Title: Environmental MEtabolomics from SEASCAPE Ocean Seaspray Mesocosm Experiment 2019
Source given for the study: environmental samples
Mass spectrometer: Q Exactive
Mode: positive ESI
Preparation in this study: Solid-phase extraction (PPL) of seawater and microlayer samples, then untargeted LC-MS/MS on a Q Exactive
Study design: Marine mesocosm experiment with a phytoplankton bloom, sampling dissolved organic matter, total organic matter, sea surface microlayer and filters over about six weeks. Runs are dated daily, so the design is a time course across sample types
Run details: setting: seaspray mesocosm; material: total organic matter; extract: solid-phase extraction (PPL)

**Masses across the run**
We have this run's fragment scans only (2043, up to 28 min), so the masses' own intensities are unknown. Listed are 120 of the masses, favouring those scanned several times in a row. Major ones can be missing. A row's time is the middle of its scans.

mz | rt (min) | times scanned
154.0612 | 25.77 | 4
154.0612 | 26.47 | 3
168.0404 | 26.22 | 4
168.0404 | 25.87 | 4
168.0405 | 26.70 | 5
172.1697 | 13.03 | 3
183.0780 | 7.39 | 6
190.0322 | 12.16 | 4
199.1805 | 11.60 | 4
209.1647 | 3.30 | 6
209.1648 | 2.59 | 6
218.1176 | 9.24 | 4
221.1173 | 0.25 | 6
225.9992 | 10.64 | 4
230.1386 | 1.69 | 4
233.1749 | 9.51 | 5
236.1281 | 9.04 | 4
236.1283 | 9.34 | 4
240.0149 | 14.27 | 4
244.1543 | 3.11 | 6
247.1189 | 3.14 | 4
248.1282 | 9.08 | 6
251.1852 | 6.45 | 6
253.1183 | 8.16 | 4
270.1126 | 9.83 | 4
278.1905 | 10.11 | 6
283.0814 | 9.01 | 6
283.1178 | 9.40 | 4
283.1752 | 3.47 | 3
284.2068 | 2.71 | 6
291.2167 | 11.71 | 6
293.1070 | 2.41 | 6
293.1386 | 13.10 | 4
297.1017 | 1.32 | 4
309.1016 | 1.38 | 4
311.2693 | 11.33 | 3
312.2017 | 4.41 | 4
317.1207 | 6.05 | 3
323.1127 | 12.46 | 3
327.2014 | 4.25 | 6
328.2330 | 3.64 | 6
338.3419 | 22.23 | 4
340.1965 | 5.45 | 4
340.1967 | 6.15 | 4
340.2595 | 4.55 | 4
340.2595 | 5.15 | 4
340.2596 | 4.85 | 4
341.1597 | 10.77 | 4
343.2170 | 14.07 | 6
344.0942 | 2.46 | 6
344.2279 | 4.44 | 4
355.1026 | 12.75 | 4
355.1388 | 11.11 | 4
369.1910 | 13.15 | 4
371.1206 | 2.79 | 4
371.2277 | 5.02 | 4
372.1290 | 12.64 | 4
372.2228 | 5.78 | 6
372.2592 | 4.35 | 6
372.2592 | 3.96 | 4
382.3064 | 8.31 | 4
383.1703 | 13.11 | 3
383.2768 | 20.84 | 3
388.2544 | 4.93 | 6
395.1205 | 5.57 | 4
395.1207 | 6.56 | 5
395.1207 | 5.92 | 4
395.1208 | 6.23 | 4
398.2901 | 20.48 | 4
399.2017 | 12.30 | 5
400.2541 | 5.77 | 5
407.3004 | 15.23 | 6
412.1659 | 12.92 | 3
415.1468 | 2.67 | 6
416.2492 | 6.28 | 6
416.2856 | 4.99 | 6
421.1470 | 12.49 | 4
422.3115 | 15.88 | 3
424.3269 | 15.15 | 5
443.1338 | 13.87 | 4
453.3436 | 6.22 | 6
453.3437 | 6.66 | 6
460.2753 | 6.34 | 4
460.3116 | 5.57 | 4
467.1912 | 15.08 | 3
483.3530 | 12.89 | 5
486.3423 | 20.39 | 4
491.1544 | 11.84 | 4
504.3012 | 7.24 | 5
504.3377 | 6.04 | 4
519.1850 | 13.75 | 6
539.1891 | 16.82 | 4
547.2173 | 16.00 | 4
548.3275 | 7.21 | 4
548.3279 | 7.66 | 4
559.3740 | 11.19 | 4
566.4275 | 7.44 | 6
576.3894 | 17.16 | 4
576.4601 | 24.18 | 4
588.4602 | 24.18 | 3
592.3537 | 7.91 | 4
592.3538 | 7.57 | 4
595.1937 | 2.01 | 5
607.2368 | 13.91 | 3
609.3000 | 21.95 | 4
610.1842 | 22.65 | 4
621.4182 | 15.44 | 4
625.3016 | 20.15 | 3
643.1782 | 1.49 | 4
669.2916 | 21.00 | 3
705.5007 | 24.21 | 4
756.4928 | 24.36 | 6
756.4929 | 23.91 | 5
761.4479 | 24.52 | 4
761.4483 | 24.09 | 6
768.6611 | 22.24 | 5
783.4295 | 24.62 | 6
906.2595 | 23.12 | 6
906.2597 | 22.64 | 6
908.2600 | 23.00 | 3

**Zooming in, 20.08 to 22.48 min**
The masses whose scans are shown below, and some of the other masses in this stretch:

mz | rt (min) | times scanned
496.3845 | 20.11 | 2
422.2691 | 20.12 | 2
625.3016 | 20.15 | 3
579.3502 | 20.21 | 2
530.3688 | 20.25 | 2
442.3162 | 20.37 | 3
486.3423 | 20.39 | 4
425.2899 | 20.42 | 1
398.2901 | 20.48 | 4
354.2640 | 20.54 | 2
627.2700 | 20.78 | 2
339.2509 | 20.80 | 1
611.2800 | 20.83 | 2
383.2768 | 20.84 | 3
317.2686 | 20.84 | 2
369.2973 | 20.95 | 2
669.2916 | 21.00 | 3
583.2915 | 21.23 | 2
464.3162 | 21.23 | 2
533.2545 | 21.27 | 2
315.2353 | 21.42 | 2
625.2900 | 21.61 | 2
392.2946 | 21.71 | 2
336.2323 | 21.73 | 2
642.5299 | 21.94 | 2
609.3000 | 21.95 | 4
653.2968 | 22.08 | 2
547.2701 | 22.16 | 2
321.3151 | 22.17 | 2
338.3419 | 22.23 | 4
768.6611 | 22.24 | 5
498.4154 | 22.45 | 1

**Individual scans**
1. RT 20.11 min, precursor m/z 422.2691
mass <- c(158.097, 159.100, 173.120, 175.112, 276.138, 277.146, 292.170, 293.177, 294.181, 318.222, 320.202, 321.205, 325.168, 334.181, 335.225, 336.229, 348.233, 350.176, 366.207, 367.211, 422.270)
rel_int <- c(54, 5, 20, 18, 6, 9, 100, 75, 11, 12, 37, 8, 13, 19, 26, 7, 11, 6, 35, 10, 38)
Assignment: The ion is C27H36NO3+.
Assigned peaks: 158.097 = C11H12N+ | 173.120 = C12H15N+• | 175.112 = C12H15O+ | 276.138 = C19H18NO+ | 292.170 = C20H22NO+ | 293.177 = C20H23NO+• | 318.222 = C23H28N+ | 320.202 = C22H26NO+ | 325.168 = C20H23NO3+• | 335.225 = C23H29NO+• | 348.233 = C24H30NO+ (loss of C3H6O2) | 366.207 = C23H28NO3+ (loss of C4H8) | 422.270 = C27H36NO3+ (precursor)

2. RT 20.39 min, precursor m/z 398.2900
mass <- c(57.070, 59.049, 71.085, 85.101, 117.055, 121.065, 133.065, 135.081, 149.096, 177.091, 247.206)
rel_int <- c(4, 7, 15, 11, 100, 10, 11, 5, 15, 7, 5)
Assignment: C22H40NO5+; most likely C22H36O5 as [M+NH4]+. No structure assigned. Class: Phenol ethers.
Assigned peaks: 57.070 = C4H9+ | 59.049 = C3H7O+ | 71.085 = C5H11+ | 85.101 = C6H13+ | 117.055 = C5H9O3+ | 121.065 = C8H9O+ | 133.065 = C9H9O+ | 135.081 = C9H11O+ | 149.096 = C10H13O+ | 177.091 = C11H13O2+ | 247.206 = C17H27O+

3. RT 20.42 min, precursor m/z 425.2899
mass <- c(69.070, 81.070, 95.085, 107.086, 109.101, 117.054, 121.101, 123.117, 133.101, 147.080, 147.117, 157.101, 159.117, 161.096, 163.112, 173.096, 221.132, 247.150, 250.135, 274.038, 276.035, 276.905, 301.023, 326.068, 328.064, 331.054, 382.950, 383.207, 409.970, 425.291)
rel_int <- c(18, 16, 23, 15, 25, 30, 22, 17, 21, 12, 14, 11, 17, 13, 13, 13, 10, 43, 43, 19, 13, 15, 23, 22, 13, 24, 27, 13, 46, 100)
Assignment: Tentative composition C24H41O6+.

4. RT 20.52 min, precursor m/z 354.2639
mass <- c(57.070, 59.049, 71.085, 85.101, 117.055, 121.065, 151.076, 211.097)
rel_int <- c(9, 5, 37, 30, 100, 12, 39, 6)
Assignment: The ion is C20H36NO4+.
Assigned peaks: 57.070 = C4H9+ | 59.049 = C3H7O+ | 71.085 = C5H11+ | 85.101 = C6H13+ | 117.055 = C5H9O3+ | 121.065 = C8H9O+ | 151.076 = C9H11O2+ | 211.097 = C11H15O4+

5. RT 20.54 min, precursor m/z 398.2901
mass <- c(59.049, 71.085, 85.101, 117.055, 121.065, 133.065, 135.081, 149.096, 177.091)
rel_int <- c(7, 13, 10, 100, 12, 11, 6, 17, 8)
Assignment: The ion is C22H40NO5+.
Assigned peaks: 59.049 = C3H7O+ | 71.085 = C5H11+ | 85.101 = C6H13+ | 117.055 = C5H9O3+ | 121.065 = C8H9O+ | 133.065 = C9H9O+ | 135.081 = C9H11O+ | 149.096 = C10H13O+ | 177.091 = C11H13O2+

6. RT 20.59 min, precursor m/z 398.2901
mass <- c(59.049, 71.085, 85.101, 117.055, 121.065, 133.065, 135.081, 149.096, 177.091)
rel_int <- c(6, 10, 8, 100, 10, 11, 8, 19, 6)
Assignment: The ion is C22H40NO5+. Class: Phenol ethers.
Assigned peaks: 59.049 = C3H7O+ | 71.085 = C5H11+ | 85.101 = C6H13+ | 117.055 = C5H9O3+ | 121.065 = C8H9O+ | 133.065 = C9H9O+ | 135.081 = C9H11O+ | 149.096 = C10H13O+ | 177.091 = C11H13O2+

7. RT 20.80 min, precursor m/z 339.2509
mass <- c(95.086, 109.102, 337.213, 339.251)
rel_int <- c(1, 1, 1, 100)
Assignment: Tentatively 9,10-Dihydroxystearic acid, CCCCCCCCC(O)C(O)CCCCCCCC(=O)O or a related isomer (C18H36O4, [M+Na]+).
Assigned peaks: 95.086 = C7H11+ | 109.102 = C8H13+ | 339.251 = C18H36NaO4+ (precursor)

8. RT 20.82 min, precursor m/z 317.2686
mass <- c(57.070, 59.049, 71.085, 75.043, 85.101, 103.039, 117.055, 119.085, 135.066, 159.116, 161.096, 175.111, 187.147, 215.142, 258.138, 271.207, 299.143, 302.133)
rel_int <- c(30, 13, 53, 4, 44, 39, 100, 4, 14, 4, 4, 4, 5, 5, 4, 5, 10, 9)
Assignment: Comes out with scan 7, and the two masses fit one molecule, C18H36O4, as [M+Na]+ there and [M+H]+ here. That would make the ion C18H37O4+.
Assigned peaks: 57.070 = C4H9+ | 59.049 = C3H7O+ | 71.085 = C5H11+ | 75.043 = C3H7O2+ | 85.101 = C6H13+ | 103.039 = C4H7O3+ | 117.055 = C5H9O3+ | 119.085 = C9H11+ | 135.066 = C5H11O4+ | 159.116 = C12H15+

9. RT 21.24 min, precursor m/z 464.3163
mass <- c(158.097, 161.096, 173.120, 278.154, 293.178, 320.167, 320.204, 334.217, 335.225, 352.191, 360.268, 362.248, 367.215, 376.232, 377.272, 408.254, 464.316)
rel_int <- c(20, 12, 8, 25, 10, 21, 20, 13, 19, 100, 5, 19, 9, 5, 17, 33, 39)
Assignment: The ion is C30H42NO3+.
Assigned peaks: 158.097 = C11H12N+ | 161.096 = C11H13O+ | 278.154 = C19H20NO+ | 334.217 = C23H28NO+ | 335.225 = C23H29NO+• | 352.191 = C22H26NO3+ | 360.268 = C26H34N+ | 362.248 = C25H32NO+ | 377.272 = C26H35NO+• | 408.254 = C26H34NO3+ (loss of C4H8) | 464.316 = C30H42NO3+ (precursor)

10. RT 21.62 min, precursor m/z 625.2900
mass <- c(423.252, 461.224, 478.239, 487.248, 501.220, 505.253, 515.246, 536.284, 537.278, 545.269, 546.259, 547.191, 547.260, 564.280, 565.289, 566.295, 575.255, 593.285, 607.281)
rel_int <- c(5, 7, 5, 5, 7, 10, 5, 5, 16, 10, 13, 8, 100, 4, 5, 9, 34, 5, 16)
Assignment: Best formula C35H42F2N2O4S as [M+H]+; not identified further.
Assigned peaks: 501.220 = C30H33N2O3S+ | 536.284 = C32H42NO4S+ (loss of C3HF2N) | 537.278 = C31H41N2O4S+ (loss of C4H2F2) | 547.260 = C33H37F2N2OS+ (loss of C2H6O3) | 575.255 = C34H37F2N2O2S+ | 593.285 = C34H42FN2O4S+ (loss of CHF) | 607.281 = C35H41F2N2O3S+ (loss of H2O)

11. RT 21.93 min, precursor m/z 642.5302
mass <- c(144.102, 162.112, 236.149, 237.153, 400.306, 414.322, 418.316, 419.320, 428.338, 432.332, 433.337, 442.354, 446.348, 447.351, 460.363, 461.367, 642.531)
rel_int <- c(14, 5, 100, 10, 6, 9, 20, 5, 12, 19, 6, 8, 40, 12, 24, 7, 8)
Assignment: [M+H]+ of DGTS 27:0, C37H71NO7 (rule-based lipid annotation).
Assigned peaks: 144.102 = C7H14NO2+ | 162.112 = C7H16NO3+ | 236.149 = C10H22NO5+ | 400.306 = C22H42NO5+ | 414.322 = C23H44NO5+ | 418.316 = C22H44NO6+ | 428.338 = C24H46NO5+ | 432.332 = C23H46NO6+ | 442.354 = C25H48NO5+ | 446.348 = C24H48NO6+ | 460.363 = C25H50NO6+ | 642.531 = C37H72NO7+ (precursor)

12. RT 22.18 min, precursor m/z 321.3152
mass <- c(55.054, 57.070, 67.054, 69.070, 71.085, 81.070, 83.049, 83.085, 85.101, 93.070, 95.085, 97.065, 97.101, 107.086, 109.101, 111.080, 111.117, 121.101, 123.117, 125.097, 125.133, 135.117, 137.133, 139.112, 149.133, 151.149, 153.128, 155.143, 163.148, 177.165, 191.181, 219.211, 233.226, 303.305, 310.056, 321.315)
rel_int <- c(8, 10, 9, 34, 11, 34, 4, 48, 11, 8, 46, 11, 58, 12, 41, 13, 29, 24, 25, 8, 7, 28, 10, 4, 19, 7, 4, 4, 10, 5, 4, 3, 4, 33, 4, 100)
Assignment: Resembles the [M+H-H2O]+ spectrum of FA 16:1 (m/z 237.2213); the precursor differs by +C6H12. That gives C22H41O+. Reads as C6H12 more (longer chain).
Assigned peaks: 55.054 = C4H7+ | 57.070 = C4H9+ | 67.054 = C5H7+ | 69.070 = C5H9+ | 71.085 = C5H11+ | 81.070 = C6H9+ | 83.049 = C5H7O+ | 83.085 = C6H11+ | 85.101 = C6H13+ | 93.070 = C7H9+ | 95.085 = C7H11+ | 97.065 = C6H9O+ | 97.101 = C7H13+ | 107.086 = C8H11+ | 109.101 = C8H13+ | 111.080 = C7H11O+ | 111.117 = C8H15+ | 121.101 = C9H13+ | 123.117 = C9H15+ | 125.097 = C8H13O+ | 125.133 = C9H17+ | 135.117 = C10H15+ | 137.133 = C10H17+ | 139.112 = C9H15O+ | 149.133 = C11H17+ | 151.149 = C11H19+ | 153.128 = C10H17O+ | 155.143 = C10H19O+ | 163.148 = C12H19+ | 177.165 = C13H21+ | 219.211 = C16H27+ | 233.226 = C17H29+ (loss of C5H12O) | 303.305 = C22H39+ (loss of H2O) | 321.315 = C22H41O+ (precursor)

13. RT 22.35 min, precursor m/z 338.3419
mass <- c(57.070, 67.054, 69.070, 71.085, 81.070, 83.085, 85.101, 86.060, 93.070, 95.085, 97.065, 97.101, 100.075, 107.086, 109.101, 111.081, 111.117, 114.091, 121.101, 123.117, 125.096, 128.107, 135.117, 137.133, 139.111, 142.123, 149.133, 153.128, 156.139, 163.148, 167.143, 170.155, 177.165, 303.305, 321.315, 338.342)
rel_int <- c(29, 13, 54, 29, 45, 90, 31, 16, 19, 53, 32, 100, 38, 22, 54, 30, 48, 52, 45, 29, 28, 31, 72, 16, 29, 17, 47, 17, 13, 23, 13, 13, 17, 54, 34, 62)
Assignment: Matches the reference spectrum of FA 22:1 amide: C22H43NO, ion [M+H]+. Compound class: fatty acid amide.
Assigned peaks: 57.070 = C4H9+ | 67.054 = C5H7+ | 69.070 = C5H9+ | 71.085 = C5H11+ | 81.070 = C6H9+ | 83.085 = C6H11+ | 85.101 = C6H13+ | 86.060 = C4H8NO+ | 93.070 = C7H9+ | 95.085 = C7H11+ | 97.065 = C6H9O+ | 97.101 = C7H13+ | 100.075 = C5H10NO+ | 107.086 = C8H11+ | 109.101 = C8H13+ | 111.081 = C7H11O+ | 111.117 = C8H15+ | 114.091 = C6H12NO+ | 121.101 = C9H13+ | 123.117 = C9H15+ | 125.096 = C8H13O+ | 128.107 = C7H14NO+ | 135.117 = C10H15+ | 137.133 = C10H17+ | 139.111 = C9H15O+ | 142.123 = C8H16NO+ | 149.133 = C11H17+ | 153.128 = C10H17O+ | 156.139 = C9H18NO+ | 163.148 = C12H19+ | 167.143 = C11H19O+ | 177.165 = C13H21+ | 303.305 = C22H39+ (loss of H2O + NH3) | 321.315 = C22H41O+ (loss of NH3) | 338.342 = C22H44NO+ (precursor)

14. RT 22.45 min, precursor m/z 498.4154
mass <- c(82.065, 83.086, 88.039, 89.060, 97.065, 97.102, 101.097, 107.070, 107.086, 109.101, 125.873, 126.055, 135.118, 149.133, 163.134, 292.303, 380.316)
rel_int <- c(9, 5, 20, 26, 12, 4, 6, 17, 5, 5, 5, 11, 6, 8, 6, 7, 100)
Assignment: Tentative composition C29H56NO5+.
Assigned peaks: 82.065 = C5H8N+ | 83.086 = C6H11+ | 88.039 = C3H6NO2+ | 97.065 = C6H9O+ | 97.102 = C7H13+ | 101.097 = C6H13O+ | 107.070 = C4H11O3+ | 107.086 = C8H11+ | 109.101 = C8H13+ | 126.055 = C6H8NO2+ | 135.118 = C10H15+ | 149.133 = C11H17+ | 163.134 = C8H19O3+ | 380.316 = C23H42NO3+

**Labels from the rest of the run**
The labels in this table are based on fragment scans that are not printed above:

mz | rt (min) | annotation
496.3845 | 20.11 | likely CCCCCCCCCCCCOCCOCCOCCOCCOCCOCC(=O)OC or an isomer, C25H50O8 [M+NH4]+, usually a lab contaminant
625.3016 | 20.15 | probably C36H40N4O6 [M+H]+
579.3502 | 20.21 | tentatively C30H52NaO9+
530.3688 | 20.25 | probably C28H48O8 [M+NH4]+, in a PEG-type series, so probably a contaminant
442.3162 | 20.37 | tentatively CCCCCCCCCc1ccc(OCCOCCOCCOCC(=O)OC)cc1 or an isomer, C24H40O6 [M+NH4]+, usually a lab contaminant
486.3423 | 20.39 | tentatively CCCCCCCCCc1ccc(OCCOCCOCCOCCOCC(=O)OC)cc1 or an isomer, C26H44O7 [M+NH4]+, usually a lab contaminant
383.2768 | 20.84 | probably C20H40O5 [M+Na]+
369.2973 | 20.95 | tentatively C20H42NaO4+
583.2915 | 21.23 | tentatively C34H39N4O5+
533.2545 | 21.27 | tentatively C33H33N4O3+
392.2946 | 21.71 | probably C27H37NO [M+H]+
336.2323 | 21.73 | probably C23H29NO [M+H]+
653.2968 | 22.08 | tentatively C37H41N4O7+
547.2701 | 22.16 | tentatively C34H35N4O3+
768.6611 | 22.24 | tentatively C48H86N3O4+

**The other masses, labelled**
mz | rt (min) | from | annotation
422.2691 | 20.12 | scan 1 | C27H36NO3+
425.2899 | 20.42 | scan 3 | tentatively C24H41O6+
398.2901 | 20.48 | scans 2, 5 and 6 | probably C22H36O5 [M+NH4]+, in a PEG-type series, so probably a contaminant
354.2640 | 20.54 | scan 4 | C20H36NO4+, in a PEG-type series, so probably a contaminant
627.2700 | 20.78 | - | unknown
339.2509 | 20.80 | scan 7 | tentatively 9,10-Dihydroxystearic acid or an isomer, C18H36O4 [M+Na]+
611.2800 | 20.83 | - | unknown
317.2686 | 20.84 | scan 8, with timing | probably [M+H]+ of the molecule that gives 339.2509 (tentatively 9,10-Dihydroxystearic acid or an isomer)
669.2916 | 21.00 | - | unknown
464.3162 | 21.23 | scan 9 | C30H42NO3+
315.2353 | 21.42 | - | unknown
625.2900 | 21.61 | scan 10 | probably C35H42F2N2O4S [M+H]+
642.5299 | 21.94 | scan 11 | DGTS 27:0, C37H71NO7 [M+H]+
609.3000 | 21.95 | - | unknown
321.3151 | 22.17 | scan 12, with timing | probably [M+H-NH3]+ of the molecule that gives 338.3419 (putatively FA 22:1 amide), usually a lab contaminant
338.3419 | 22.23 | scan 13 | putatively FA 22:1 amide, C22H43NO [M+H]+, usually a lab contaminant
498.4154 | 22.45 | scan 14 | tentatively C29H56NO5+

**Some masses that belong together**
- At 20.80 min, 2 masses probably come from one molecule, tentatively 9,10-Dihydroxystearic acid or an isomer (C18H36O4): 339.2509 [M+Na]+ and 317.2686 [M+H]+.
- At 22.23 min, 2 masses probably come from one molecule, putatively FA 22:1 amide (C22H43NO), usually a lab contaminant: 338.3419 [M+H]+ and 321.3151 [M+H-NH3]+.